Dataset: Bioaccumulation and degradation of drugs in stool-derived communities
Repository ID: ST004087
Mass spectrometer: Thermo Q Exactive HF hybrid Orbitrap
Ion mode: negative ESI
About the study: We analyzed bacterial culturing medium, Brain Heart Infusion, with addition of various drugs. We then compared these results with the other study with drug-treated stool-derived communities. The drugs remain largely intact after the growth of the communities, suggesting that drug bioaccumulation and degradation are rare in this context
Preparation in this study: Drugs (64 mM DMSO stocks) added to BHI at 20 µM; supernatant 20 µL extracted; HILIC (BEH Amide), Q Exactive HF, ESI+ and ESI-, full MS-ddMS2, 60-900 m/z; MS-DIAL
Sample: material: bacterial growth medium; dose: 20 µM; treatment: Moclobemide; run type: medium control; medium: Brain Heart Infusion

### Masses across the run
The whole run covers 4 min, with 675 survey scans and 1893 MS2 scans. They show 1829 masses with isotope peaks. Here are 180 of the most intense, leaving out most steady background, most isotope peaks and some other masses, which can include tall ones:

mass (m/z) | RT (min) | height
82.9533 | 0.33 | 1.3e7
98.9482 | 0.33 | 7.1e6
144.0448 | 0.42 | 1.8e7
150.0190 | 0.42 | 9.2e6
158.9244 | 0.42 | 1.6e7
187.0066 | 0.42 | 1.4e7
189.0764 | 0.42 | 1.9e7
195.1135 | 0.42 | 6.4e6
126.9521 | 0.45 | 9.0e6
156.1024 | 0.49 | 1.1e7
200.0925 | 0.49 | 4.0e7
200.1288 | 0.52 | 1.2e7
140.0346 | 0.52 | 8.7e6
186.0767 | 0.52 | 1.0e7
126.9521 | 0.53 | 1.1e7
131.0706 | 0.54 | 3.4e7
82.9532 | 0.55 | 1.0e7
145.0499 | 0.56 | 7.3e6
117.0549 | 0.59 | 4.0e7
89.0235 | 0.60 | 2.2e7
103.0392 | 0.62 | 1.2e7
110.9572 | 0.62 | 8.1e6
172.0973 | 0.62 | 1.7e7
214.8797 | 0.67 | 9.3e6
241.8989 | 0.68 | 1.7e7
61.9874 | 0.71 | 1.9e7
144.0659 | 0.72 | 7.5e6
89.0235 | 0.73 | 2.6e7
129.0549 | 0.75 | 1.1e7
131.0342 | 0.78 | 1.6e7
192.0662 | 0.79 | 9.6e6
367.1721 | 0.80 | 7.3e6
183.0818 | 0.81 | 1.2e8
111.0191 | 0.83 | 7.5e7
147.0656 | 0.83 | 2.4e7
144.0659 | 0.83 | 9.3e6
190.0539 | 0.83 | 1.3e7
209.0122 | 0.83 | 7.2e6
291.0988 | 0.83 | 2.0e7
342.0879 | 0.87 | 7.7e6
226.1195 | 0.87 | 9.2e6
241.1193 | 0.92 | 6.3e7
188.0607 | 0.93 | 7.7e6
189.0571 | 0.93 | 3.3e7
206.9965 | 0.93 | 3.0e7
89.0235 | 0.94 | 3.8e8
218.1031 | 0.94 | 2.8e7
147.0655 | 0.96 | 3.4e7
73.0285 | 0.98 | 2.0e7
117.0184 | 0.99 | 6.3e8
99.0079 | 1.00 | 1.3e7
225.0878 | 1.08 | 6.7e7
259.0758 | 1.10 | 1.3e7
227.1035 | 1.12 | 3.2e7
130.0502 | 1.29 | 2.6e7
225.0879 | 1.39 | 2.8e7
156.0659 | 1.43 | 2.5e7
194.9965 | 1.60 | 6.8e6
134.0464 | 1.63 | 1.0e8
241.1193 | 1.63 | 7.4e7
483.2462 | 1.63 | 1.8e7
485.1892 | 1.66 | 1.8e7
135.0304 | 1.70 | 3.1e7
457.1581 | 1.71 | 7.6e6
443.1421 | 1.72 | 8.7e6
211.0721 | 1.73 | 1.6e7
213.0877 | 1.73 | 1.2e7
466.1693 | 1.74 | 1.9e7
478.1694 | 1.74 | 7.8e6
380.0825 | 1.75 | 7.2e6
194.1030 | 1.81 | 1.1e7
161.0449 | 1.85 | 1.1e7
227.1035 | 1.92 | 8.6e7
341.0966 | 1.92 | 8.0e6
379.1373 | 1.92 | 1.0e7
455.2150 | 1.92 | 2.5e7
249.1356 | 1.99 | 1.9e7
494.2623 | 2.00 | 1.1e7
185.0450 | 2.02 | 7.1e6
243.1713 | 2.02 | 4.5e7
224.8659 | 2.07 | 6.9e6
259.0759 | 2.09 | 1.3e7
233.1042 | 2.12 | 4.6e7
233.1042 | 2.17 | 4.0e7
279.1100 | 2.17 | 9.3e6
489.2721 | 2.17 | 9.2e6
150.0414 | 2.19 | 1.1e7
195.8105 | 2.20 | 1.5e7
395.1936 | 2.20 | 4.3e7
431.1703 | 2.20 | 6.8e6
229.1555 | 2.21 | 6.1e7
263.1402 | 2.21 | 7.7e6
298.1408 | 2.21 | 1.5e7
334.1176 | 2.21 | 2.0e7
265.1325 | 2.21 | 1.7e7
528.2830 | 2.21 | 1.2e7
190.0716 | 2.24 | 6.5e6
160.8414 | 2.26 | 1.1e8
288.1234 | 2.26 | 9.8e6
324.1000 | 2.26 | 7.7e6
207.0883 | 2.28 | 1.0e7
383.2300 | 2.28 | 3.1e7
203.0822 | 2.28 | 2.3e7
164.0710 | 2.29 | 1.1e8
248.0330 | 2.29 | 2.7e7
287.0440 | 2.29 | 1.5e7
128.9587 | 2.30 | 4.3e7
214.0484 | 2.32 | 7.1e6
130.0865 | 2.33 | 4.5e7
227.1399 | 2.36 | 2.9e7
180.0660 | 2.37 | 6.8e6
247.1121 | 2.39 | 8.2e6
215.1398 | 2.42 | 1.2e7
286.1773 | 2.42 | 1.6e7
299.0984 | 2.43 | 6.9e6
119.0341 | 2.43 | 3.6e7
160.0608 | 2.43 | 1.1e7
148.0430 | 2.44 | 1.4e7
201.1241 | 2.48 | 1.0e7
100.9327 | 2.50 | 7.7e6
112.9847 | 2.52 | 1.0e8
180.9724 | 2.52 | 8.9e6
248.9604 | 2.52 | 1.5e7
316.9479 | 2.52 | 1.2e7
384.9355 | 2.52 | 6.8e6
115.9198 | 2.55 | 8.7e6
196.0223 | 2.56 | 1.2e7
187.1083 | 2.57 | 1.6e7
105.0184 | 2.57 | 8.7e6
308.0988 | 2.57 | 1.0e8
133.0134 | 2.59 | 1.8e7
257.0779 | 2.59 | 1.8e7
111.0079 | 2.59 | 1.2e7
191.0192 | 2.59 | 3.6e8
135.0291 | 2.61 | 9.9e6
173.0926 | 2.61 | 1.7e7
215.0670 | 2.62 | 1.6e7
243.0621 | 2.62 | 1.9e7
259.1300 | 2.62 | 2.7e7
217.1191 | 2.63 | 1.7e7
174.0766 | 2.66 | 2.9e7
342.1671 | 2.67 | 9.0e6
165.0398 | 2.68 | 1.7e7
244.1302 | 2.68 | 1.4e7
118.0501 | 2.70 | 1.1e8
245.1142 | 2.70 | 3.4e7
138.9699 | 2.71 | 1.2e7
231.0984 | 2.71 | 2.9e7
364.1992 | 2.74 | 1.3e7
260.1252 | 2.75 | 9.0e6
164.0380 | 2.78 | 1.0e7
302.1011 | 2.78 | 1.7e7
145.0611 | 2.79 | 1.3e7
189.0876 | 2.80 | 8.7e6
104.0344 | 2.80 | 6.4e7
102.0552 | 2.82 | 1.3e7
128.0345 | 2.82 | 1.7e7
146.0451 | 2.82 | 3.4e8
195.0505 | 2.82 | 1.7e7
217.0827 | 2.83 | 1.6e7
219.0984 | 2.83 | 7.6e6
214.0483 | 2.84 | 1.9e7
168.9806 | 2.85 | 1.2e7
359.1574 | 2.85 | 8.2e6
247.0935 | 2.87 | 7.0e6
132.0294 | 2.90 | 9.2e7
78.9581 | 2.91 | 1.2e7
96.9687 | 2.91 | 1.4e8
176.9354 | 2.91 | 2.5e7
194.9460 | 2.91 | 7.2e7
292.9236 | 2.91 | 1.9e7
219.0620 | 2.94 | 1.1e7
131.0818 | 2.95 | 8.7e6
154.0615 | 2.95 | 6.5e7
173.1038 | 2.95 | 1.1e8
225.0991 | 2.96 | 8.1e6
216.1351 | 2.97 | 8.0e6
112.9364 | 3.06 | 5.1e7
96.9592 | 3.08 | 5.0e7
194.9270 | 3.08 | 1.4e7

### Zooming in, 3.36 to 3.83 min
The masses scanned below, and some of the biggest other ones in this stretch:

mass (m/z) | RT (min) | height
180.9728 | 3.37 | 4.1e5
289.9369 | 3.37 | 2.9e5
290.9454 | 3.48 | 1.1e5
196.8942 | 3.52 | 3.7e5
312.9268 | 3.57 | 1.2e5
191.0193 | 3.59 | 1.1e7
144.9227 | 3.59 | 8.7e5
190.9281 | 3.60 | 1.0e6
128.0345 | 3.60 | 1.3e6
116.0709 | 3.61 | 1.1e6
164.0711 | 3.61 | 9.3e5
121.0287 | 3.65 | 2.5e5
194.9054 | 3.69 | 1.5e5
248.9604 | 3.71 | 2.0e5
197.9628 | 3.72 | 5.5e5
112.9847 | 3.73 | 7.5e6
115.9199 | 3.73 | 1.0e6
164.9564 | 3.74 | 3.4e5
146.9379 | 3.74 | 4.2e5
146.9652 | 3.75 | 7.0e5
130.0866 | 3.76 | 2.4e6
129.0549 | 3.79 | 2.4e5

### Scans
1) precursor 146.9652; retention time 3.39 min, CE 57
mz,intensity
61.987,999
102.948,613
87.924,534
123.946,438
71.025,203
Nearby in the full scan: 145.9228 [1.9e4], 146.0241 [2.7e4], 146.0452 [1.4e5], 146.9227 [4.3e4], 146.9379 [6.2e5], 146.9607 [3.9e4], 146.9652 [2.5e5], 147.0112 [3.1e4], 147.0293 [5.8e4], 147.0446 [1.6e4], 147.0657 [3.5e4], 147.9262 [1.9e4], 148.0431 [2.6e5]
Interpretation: Likely inorganic or metal-containing ion. The spectrum may be mixed.

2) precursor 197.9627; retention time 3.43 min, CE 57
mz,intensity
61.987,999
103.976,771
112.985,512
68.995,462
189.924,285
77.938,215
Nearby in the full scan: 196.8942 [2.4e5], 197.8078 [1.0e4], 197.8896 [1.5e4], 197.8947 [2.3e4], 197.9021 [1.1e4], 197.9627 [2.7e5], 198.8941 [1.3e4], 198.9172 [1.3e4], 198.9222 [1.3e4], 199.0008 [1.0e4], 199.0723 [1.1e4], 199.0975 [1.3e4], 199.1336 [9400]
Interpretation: Likely salt cluster ion: C2NO5F3Na-.

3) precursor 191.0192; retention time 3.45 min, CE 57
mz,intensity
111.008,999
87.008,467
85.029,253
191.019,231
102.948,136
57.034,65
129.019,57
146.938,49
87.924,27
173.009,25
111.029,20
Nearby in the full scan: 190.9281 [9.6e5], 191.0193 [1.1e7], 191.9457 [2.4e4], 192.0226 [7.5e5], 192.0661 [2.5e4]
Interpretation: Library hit: Citric acid; C6H8O7; [M-H]-; O=C(O)CC(O)(CC(=O)O)C(=O)O.
Annotated peaks:
  57.034 C3H5O-
  85.029 C4H5O2-
  87.008 C3H3O3-
  111.008 C5H3O3-
  129.019 C5H5O4-
  173.009 C6H5O6-
  191.019 C6H7O7- (precursor)

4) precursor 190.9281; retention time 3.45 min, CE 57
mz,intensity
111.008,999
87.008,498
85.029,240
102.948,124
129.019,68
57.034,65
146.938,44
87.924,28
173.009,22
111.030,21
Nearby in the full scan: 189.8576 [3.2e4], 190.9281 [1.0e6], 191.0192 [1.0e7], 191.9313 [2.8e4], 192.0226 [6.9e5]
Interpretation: Likely inorganic or metal-containing ion. A better scan would help confirm this. The spectrum may be mixed.

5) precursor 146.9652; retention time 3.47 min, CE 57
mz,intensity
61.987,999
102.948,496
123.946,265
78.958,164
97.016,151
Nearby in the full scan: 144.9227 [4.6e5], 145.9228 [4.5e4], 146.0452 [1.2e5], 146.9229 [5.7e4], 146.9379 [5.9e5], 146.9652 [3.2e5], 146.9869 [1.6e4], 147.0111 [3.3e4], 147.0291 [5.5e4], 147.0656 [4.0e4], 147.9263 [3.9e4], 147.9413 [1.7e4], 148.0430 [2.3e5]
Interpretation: Likely inorganic or metal-containing ion. The spectrum may be mixed.

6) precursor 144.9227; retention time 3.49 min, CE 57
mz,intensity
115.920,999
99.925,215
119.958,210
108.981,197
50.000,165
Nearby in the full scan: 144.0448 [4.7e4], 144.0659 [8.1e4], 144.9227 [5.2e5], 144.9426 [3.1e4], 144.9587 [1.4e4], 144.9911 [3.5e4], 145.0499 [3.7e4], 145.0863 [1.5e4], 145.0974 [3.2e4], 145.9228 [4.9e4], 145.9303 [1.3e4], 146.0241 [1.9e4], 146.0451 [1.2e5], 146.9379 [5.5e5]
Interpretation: Likely inorganic or metal-containing ion.

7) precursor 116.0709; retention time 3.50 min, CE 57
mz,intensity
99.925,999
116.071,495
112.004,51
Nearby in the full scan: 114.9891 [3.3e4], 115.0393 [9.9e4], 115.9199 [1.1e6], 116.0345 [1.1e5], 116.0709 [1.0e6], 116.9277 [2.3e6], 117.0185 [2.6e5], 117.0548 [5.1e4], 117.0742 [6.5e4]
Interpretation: Best ion formula, uncertain: C5H10NO2-. A better scan would help confirm this. The spectrum may be mixed.

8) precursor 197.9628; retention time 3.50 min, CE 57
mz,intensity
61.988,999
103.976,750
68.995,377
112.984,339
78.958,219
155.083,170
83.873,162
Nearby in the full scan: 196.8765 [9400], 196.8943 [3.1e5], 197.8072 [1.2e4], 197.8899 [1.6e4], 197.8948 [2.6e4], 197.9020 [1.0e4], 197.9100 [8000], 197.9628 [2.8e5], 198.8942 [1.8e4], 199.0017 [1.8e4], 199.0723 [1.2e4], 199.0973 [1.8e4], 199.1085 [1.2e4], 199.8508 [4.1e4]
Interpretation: Likely salt cluster ion: C2NO5F3Na-.

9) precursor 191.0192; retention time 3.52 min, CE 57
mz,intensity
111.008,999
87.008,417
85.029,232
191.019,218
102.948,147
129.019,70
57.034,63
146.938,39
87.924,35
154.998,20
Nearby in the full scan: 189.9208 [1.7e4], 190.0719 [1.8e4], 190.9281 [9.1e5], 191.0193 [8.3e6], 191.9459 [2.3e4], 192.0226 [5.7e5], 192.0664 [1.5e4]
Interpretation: C6H8O7, seen as [M-H]-. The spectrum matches Citric acid, O=C(O)CC(O)(CC(=O)O)C(=O)O (MSI level 2).
Annotated peaks:
  57.034 C3H5O-
  85.029 C4H5O2-
  87.008 C3H3O3-
  111.008 C5H3O3-
  129.019 C5H5O4-
  191.019 C6H7O7- (precursor)

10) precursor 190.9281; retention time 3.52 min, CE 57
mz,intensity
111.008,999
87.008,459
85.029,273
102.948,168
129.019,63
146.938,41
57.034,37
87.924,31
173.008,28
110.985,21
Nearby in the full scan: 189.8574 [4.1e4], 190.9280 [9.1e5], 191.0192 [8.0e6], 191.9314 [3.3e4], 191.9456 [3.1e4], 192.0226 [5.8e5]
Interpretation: Likely inorganic or metal-containing ion. A better scan would help confirm this. The spectrum may be mixed.

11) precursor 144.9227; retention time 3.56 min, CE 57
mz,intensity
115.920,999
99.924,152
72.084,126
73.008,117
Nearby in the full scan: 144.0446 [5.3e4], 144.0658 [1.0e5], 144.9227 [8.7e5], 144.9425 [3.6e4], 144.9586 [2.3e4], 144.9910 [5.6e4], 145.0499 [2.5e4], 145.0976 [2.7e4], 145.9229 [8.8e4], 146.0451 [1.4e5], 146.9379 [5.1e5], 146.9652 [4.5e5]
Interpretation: Likely inorganic or metal-containing ion.

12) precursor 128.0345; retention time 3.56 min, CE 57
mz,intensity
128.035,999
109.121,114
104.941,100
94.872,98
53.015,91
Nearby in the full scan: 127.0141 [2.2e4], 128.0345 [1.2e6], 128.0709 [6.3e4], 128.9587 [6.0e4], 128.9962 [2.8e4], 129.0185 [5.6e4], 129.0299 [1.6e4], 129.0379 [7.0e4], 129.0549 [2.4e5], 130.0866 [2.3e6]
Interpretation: Best ion formula, uncertain: C5H6NO3-.

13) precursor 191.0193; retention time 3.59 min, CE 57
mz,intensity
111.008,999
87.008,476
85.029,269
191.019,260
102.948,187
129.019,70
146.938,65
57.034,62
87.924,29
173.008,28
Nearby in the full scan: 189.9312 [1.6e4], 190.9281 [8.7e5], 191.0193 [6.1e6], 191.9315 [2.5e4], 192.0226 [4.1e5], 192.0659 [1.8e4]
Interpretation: C6H8O7, seen as [M-H]-. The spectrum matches Citric acid, O=C(O)CC(O)(CC(=O)O)C(=O)O (MSI level 2). Regioisomers cannot be ruled out by MS2.
Annotated peaks:
  57.034 C3H5O-
  85.029 C4H5O2-
  87.008 C3H3O3-
  111.008 C5H3O3-
  129.019 C5H5O4-
  173.008 C6H5O6-
  191.019 C6H7O7- (precursor)

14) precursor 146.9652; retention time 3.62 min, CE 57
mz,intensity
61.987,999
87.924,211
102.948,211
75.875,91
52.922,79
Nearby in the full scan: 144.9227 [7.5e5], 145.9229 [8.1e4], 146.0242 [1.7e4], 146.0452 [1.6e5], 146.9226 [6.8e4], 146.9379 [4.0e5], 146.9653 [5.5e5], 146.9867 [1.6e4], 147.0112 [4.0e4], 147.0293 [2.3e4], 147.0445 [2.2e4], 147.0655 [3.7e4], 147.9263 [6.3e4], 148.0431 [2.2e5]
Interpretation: Likely inorganic or metal-containing ion. A better scan would help confirm this. The spectrum may be mixed.

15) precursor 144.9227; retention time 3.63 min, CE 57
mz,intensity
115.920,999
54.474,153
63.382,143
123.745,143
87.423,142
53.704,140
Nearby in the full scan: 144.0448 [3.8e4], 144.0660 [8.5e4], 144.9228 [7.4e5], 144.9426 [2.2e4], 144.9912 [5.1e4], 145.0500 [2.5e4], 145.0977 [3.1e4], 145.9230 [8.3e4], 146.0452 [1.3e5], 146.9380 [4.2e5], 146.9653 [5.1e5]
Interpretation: Likely iron adduct ion: FeC2HO4-. A better scan would help confirm this.

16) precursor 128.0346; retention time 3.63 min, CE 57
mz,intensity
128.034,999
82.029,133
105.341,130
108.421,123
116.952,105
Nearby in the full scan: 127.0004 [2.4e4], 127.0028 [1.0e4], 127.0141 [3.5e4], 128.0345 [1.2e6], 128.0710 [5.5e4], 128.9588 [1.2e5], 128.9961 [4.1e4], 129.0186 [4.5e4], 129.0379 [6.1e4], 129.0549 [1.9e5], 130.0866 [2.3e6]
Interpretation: The ion is C5H6NO3-. A better scan would help confirm this.

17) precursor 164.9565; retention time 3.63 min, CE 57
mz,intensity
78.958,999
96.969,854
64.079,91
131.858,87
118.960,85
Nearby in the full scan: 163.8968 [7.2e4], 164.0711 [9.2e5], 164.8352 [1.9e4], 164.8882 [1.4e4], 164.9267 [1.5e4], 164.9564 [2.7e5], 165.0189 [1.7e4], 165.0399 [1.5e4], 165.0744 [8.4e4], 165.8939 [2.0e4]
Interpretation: Likely inorganic or metal-containing ion.

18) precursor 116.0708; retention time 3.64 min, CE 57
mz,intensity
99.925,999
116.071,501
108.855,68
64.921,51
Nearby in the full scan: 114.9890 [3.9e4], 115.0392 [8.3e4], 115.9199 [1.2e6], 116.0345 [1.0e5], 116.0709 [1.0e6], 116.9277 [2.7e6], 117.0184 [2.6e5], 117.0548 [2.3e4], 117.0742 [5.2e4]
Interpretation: Best ion formula, uncertain: C5H10NO2-. The spectrum may be mixed.

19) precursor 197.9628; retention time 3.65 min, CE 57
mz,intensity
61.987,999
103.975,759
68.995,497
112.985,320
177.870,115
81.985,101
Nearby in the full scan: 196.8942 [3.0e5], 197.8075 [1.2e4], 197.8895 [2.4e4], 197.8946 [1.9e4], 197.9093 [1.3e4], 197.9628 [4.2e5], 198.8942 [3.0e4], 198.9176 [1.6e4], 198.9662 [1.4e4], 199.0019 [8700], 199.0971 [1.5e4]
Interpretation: Likely salt cluster ion: C2NO5F3Na-.

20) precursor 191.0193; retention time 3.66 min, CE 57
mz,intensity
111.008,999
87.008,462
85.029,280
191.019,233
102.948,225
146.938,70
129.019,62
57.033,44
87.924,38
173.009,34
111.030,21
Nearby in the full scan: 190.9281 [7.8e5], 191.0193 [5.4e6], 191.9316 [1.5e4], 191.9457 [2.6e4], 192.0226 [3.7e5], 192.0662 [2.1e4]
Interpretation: Putatively Citric acid (C6H8O7, [M-H]-): O=C(O)CC(O)(CC(=O)O)C(=O)O.
Annotated peaks:
  57.033 C3H5O-
  85.029 C4H5O2-
  87.008 C3H3O3-
  111.008 C5H3O3-
  129.019 C5H5O4-
  173.009 C6H5O6-
  191.019 C6H7O7- (precursor)

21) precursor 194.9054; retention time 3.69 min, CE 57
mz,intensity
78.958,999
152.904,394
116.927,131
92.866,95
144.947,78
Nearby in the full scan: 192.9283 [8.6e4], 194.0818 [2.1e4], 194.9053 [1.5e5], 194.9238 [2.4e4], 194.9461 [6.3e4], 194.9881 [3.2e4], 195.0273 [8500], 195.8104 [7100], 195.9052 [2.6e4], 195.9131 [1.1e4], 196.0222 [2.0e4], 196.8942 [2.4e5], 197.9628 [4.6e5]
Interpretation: Likely inorganic or metal-containing ion. A better scan would help confirm this.

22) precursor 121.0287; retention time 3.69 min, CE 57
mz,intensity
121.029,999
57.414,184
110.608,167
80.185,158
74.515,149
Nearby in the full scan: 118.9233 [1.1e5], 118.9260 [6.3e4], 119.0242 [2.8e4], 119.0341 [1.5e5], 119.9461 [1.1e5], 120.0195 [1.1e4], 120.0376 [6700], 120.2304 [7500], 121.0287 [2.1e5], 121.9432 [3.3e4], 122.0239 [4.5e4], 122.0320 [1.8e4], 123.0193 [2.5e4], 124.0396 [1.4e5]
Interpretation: Best ion formula, uncertain: C7H5O2-. May be an in-source fragment.

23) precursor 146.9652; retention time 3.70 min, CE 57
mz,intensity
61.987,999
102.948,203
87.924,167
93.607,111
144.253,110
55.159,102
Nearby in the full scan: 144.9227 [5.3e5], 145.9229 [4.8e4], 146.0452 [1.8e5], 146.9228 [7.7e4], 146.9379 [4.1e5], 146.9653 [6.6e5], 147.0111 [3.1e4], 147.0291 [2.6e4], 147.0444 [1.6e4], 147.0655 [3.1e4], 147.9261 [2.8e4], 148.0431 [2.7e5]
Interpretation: Likely inorganic or metal-containing ion. A better scan would help confirm this. The spectrum may be mixed.

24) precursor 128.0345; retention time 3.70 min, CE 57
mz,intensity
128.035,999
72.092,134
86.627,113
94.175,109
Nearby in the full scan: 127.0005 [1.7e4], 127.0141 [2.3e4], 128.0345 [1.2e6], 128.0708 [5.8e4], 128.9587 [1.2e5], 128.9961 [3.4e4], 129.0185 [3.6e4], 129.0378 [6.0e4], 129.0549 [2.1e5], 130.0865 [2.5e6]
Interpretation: Best ion formula, uncertain: C5H6NO3-. A better scan would help confirm this.

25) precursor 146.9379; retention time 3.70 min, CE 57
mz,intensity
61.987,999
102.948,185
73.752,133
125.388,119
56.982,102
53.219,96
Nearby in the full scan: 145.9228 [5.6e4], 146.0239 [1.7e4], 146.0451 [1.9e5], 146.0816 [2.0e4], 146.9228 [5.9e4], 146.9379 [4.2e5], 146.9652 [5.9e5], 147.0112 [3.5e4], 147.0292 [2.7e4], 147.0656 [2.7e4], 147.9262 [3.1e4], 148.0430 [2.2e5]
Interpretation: Likely inorganic or metal-containing ion. A better scan would help confirm this. The spectrum may be mixed.

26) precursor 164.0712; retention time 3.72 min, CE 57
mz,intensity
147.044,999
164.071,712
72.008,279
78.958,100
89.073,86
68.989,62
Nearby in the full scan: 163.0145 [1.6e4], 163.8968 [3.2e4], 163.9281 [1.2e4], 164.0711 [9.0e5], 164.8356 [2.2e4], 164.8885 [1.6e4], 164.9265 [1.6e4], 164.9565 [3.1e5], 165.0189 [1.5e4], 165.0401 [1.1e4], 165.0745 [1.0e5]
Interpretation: Ion C9H10NO2-, likely [M-H]- of C9H11NO2; structure open.
Candidates for C9H11NO2 [M-H]-, with the chance of each:
  0.36 Phenylalanine, NC(Cc1ccccc1)C(=O)O
  0.64 not listed
Annotated peaks:
  72.008 C2H2NO2-
  147.044 C9H7O2-
  164.071 C9H10NO2- (precursor)

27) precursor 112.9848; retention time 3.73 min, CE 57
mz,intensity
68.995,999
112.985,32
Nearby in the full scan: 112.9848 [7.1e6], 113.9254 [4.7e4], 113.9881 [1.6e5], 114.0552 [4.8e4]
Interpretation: [M-H]- of C2HF3O2, probably Trifluoroacetic acid, O=C(O)C(F)(F)F. Class: Carboxylic acids and derivatives. A better scan would help confirm this.
Candidates for C2HF3O2 [M-H]-, with the chance of each:
  0.77 Trifluoroacetic acid, O=C(O)C(F)(F)F
  0.23 not listed
Annotated peaks:
  68.995 CF3-
  112.985 C2F3O2- (precursor)

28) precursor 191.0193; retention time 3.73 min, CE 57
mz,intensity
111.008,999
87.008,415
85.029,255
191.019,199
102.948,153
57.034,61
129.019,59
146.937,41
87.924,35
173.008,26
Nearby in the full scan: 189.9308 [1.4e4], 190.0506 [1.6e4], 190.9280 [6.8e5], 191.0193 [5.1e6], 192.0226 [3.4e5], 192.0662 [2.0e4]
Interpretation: [M-H]- of Citric acid (C6H8O7); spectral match. O=C(O)CC(O)(CC(=O)O)C(=O)O.
Annotated peaks:
  57.034 C3H5O-
  85.029 C4H5O2-
  87.008 C3H3O3-
  111.008 C5H3O3-
  129.019 C5H5O4-
  173.008 C6H5O6-
  191.019 C6H7O7- (precursor)

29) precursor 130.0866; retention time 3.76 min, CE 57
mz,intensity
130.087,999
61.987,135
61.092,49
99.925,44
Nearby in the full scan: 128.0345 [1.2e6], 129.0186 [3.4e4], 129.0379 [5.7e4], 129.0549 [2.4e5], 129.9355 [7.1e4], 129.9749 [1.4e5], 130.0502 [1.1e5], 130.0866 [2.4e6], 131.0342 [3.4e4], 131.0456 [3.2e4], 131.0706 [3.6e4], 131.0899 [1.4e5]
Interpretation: Best ion formula, uncertain: C6H12NO2-.

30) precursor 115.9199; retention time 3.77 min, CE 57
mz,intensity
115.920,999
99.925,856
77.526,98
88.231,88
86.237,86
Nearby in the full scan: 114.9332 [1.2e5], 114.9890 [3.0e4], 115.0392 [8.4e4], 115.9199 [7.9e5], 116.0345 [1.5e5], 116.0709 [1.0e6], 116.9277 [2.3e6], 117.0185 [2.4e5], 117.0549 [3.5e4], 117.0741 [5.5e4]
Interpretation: Likely inorganic or metal-containing ion. A better scan would help confirm this. The spectrum may be mixed.

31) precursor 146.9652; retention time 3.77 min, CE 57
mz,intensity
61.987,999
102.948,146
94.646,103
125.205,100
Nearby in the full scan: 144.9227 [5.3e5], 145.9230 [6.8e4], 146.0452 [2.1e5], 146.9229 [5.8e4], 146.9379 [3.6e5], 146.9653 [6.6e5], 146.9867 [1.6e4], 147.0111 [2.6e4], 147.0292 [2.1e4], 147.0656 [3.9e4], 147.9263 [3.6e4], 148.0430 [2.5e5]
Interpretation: Likely inorganic or metal-containing ion. A better scan would help confirm this.

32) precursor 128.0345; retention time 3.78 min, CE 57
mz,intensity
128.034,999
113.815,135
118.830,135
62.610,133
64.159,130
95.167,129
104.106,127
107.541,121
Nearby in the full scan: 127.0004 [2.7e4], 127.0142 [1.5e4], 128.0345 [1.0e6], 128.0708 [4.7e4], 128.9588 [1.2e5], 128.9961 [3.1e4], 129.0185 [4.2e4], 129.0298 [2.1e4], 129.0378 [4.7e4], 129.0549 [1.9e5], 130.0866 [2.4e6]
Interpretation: Best ion formula, uncertain: C5H6NO3-. A better scan would help confirm this.

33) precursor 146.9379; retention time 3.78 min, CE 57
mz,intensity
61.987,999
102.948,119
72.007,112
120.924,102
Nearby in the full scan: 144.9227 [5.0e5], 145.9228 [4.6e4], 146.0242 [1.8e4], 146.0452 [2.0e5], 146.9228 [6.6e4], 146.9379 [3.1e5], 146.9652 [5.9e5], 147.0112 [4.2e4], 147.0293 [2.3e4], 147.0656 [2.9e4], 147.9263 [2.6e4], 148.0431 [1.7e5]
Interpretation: Likely inorganic or metal-containing ion. The spectrum may be mixed.

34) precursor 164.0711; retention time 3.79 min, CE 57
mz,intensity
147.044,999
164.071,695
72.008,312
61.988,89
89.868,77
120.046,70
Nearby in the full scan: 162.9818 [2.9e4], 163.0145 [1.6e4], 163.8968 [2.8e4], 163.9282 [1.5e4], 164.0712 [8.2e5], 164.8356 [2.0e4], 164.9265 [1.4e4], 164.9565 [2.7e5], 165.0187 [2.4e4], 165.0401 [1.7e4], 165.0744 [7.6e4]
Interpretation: Phenylalanine, NC(Cc1ccccc1)C(=O)O; C9H11NO2, [M-H]-. No standard was run.
Candidates for C9H11NO2 [M-H]-, with the chance of each:
  0.96 Phenylalanine, NC(Cc1ccccc1)C(=O)O
  0.04 not listed
Annotated peaks:
  72.008 C2H2NO2-
  120.046 C7H6NO-
  147.044 C9H7O2-
  164.071 C9H10NO2- (precursor)

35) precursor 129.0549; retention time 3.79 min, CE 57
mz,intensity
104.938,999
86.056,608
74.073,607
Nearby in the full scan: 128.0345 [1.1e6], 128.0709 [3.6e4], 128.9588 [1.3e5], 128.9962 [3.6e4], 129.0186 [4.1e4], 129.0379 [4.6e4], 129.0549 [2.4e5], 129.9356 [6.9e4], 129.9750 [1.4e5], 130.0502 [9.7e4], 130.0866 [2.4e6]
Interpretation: Best ion formula, uncertain: C6H9O3-. Much of the strong signal is not assigned to this ion. The spectrum may be mixed.

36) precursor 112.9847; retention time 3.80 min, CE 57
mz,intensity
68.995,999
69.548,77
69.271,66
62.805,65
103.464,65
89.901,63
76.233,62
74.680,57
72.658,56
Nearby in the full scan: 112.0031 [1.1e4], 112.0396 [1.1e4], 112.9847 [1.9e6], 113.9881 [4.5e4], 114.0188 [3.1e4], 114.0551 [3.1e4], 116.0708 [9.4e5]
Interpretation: [M-H]- of C2HF3O2, probably Trifluoroacetic acid, O=C(O)C(F)(F)F. A better scan would help confirm this.
Candidates for C2HF3O2 [M-H]-, with the chance of each:
  0.77 Trifluoroacetic acid, O=C(O)C(F)(F)F
  0.23 not listed
Annotated peaks:
  68.995 CF3-

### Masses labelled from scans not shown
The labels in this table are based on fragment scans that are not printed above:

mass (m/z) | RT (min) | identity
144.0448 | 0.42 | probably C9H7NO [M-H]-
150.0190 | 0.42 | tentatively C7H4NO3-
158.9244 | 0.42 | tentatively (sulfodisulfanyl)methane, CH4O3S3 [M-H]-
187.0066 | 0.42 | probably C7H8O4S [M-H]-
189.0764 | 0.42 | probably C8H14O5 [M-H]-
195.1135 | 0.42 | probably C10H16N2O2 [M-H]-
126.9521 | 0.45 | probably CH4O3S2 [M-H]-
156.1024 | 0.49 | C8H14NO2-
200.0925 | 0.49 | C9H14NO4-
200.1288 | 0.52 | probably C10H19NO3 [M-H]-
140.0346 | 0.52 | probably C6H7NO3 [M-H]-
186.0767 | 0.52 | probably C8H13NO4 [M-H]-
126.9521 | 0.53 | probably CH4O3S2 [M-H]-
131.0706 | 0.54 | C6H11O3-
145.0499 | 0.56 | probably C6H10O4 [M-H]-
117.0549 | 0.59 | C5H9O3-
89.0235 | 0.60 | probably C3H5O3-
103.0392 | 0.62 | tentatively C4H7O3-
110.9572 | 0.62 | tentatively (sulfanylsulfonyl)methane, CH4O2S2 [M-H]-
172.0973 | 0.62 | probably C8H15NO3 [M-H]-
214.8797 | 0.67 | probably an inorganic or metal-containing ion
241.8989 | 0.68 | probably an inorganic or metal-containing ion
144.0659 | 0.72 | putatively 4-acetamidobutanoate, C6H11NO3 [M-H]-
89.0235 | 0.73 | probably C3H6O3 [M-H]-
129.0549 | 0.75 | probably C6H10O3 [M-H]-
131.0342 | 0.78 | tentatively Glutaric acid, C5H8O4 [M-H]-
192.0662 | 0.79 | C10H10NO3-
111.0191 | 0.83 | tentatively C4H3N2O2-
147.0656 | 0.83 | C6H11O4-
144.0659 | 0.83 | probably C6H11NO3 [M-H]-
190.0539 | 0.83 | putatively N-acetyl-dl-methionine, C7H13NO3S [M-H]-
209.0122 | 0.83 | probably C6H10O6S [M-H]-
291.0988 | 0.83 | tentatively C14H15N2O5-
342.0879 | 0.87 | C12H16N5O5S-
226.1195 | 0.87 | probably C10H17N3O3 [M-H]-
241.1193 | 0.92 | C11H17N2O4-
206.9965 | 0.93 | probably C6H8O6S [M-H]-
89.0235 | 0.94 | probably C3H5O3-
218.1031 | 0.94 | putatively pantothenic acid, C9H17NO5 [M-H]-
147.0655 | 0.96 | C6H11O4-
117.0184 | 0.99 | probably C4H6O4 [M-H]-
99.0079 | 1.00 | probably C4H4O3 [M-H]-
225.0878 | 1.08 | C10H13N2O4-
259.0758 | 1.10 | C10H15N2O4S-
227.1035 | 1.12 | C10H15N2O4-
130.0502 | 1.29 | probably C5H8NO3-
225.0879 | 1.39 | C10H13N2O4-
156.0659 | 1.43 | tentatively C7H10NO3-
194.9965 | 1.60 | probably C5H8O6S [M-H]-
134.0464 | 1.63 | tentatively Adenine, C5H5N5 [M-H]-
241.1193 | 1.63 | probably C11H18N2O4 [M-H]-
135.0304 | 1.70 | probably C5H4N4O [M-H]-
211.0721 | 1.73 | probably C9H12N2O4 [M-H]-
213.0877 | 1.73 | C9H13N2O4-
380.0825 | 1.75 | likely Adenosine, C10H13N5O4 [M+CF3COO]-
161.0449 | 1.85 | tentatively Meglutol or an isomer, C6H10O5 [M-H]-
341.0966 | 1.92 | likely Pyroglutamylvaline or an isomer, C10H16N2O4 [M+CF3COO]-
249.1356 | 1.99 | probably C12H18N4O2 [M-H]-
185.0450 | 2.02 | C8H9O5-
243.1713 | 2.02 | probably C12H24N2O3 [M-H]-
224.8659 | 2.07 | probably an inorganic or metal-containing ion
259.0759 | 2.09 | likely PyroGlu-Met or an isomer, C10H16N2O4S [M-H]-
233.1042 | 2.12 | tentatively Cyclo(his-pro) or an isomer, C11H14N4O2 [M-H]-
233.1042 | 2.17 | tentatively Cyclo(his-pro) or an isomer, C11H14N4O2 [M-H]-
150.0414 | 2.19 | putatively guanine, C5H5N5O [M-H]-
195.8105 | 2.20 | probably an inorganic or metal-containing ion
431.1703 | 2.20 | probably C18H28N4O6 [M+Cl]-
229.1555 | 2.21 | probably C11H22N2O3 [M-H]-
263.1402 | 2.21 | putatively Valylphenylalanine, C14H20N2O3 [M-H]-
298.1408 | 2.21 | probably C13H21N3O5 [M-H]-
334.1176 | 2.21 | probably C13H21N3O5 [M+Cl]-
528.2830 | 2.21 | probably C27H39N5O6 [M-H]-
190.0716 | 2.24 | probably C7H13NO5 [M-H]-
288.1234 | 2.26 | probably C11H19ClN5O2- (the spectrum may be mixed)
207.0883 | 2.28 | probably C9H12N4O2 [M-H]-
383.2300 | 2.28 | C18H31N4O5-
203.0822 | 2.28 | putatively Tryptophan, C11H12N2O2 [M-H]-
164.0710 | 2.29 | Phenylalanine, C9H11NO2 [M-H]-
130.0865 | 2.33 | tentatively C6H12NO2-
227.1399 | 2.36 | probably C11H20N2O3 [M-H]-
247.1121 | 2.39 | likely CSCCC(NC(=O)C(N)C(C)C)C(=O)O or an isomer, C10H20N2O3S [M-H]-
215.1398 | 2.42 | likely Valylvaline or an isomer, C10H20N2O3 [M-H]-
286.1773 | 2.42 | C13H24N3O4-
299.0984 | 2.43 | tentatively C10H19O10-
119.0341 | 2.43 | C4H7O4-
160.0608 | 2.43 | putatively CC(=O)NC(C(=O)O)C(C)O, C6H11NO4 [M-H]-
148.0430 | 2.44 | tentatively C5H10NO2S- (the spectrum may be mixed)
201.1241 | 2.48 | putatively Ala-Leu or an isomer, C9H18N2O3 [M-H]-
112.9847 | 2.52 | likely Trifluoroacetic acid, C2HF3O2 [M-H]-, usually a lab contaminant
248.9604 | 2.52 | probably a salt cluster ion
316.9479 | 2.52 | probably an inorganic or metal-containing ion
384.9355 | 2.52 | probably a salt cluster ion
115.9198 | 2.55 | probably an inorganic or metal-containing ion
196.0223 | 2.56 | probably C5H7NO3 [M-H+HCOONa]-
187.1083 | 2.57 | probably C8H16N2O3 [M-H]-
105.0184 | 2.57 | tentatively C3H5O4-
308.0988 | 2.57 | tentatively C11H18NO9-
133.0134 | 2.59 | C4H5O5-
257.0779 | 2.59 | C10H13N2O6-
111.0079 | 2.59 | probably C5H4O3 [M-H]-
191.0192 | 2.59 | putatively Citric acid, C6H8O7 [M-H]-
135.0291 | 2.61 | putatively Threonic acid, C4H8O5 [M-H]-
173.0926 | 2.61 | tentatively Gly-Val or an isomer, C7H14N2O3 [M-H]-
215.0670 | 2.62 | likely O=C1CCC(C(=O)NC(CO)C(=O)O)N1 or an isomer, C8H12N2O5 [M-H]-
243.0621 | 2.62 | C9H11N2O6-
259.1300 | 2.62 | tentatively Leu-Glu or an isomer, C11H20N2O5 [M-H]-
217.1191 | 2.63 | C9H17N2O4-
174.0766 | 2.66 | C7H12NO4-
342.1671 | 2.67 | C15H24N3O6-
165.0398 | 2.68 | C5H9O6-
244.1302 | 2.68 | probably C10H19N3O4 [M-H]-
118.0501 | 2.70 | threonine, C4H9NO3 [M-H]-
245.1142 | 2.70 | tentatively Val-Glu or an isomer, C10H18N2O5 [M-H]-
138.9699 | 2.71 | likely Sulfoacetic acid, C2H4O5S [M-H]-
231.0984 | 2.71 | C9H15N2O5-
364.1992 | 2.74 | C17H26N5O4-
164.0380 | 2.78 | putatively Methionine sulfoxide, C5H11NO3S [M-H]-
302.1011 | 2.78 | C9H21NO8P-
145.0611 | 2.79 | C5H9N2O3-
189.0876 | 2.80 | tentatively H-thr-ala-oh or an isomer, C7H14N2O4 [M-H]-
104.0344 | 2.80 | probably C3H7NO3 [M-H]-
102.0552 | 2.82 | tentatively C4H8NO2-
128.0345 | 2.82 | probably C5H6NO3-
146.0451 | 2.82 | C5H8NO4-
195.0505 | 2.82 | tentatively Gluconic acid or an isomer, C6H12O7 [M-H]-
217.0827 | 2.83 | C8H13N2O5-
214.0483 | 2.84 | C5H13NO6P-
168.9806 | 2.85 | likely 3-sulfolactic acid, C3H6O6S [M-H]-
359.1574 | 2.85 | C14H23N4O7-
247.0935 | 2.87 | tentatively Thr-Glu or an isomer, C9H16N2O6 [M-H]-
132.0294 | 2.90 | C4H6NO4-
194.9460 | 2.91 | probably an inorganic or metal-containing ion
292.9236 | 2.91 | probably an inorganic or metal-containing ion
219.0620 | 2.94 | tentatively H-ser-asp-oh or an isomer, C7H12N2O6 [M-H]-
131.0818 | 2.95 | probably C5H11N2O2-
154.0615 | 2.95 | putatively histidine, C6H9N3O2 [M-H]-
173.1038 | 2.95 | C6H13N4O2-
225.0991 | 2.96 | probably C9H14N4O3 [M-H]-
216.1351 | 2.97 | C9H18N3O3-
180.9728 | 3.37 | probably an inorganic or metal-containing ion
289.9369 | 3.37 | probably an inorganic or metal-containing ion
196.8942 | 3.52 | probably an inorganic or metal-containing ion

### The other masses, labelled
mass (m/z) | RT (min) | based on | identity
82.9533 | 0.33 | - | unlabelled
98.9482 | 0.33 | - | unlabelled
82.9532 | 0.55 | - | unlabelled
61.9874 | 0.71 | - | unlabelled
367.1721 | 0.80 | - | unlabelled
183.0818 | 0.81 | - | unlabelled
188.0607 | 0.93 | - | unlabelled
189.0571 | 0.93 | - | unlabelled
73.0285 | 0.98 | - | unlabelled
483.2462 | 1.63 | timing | probably [2M-H]- of the molecule that gives 241.1193 (C11H18N2O4)
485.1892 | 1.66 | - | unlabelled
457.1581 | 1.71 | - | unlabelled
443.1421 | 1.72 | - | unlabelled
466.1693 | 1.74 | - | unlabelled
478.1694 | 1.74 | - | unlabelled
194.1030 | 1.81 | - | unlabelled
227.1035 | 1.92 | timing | probably [M-H]- of the molecule that gives 341.0966 (likely Pyroglutamylvaline or an isomer)
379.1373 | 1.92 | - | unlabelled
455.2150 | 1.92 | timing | probably [2M-H]- of the molecule that gives 341.0966 (likely Pyroglutamylvaline or an isomer)
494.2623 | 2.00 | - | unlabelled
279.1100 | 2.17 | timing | probably [M+HCOO]- of the molecule that gives 233.1042 (tentatively Cyclo(his-pro) or an isomer)
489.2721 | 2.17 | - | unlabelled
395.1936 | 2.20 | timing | probably [M-H]- of the molecule that gives 431.1703 (C18H28N4O6)
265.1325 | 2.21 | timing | probably [M+Cl]- of the molecule that gives 229.1555 (C11H22N2O3)
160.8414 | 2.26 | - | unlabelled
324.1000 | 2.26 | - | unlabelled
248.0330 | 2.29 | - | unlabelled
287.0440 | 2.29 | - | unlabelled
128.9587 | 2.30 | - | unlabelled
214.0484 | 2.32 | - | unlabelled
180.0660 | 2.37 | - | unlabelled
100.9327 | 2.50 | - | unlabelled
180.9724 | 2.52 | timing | probably [M-H+HCOONa]- of the molecule that gives 112.9847 (likely Trifluoroacetic acid), usually a lab contaminant
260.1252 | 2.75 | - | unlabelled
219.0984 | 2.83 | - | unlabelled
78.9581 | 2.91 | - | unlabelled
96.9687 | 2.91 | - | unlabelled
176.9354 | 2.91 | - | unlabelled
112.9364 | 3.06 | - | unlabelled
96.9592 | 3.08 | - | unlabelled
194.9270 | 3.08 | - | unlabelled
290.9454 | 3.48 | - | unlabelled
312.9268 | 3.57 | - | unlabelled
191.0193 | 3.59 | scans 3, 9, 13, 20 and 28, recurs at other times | putatively Citric acid, C6H8O7 [M-H]- (perhaps background, or a peak's tail)
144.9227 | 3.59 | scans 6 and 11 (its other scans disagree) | probably an inorganic or metal-containing ion
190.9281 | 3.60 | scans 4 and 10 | probably an inorganic or metal-containing ion
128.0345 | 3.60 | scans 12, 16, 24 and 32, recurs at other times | tentatively C5H6NO3- (perhaps background, or a peak's tail)
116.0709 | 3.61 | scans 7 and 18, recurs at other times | tentatively C5H10NO2- (the spectrum may be mixed) (perhaps background, or a peak's tail)
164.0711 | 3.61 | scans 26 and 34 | Phenylalanine, C9H11NO2 [M-H]-
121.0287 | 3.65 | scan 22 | tentatively C7H5O2-
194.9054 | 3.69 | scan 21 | probably an inorganic or metal-containing ion
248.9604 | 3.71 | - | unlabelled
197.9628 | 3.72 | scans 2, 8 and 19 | probably a salt cluster ion
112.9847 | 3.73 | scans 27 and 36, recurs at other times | likely Trifluoroacetic acid, C2HF3O2 [M-H]-, usually a lab contaminant (perhaps background, or a peak's tail)
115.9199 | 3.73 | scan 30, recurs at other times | probably an inorganic or metal-containing ion (perhaps background, or a peak's tail)
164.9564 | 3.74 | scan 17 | probably an inorganic or metal-containing ion
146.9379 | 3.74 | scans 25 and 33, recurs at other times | probably an inorganic or metal-containing ion (perhaps background, or a peak's tail)
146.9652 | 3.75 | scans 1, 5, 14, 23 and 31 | probably an inorganic or metal-containing ion
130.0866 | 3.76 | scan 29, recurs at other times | tentatively C6H12NO2- (perhaps background, or a peak's tail)
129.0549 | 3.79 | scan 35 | tentatively C6H9O3- (the spectrum may be mixed)

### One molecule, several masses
- At 1.63 min, 2 masses probably come from one molecule, C11H18N2O4: 241.1193 [M-H]- and 483.2462 [2M-H]-.
- At 1.92 min, 3 masses probably come from one molecule, likely Pyroglutamylvaline or an isomer (C10H16N2O4): 341.0966 [M+CF3COO]-, 227.1035 [M-H]- and 455.2150 [2M-H]-.
- At 2.17 min, 2 masses probably come from one molecule, tentatively Cyclo(his-pro) or an isomer (C11H14N4O2): 233.1042 [M-H]- and 279.1100 [M+HCOO]-.
- At 2.20 min, 2 masses probably come from one molecule, C18H28N4O6: 431.1703 [M+Cl]- and 395.1936 [M-H]-.
- At 2.21 min, 2 masses probably come from one molecule, C11H22N2O3: 229.1555 [M-H]- and 265.1325 [M+Cl]-.
- At 2.52 min, 2 masses probably come from one molecule, likely Trifluoroacetic acid (C2HF3O2), usually a lab contaminant: 112.9847 [M-H]- and 180.9724 [M-H+HCOONa]-.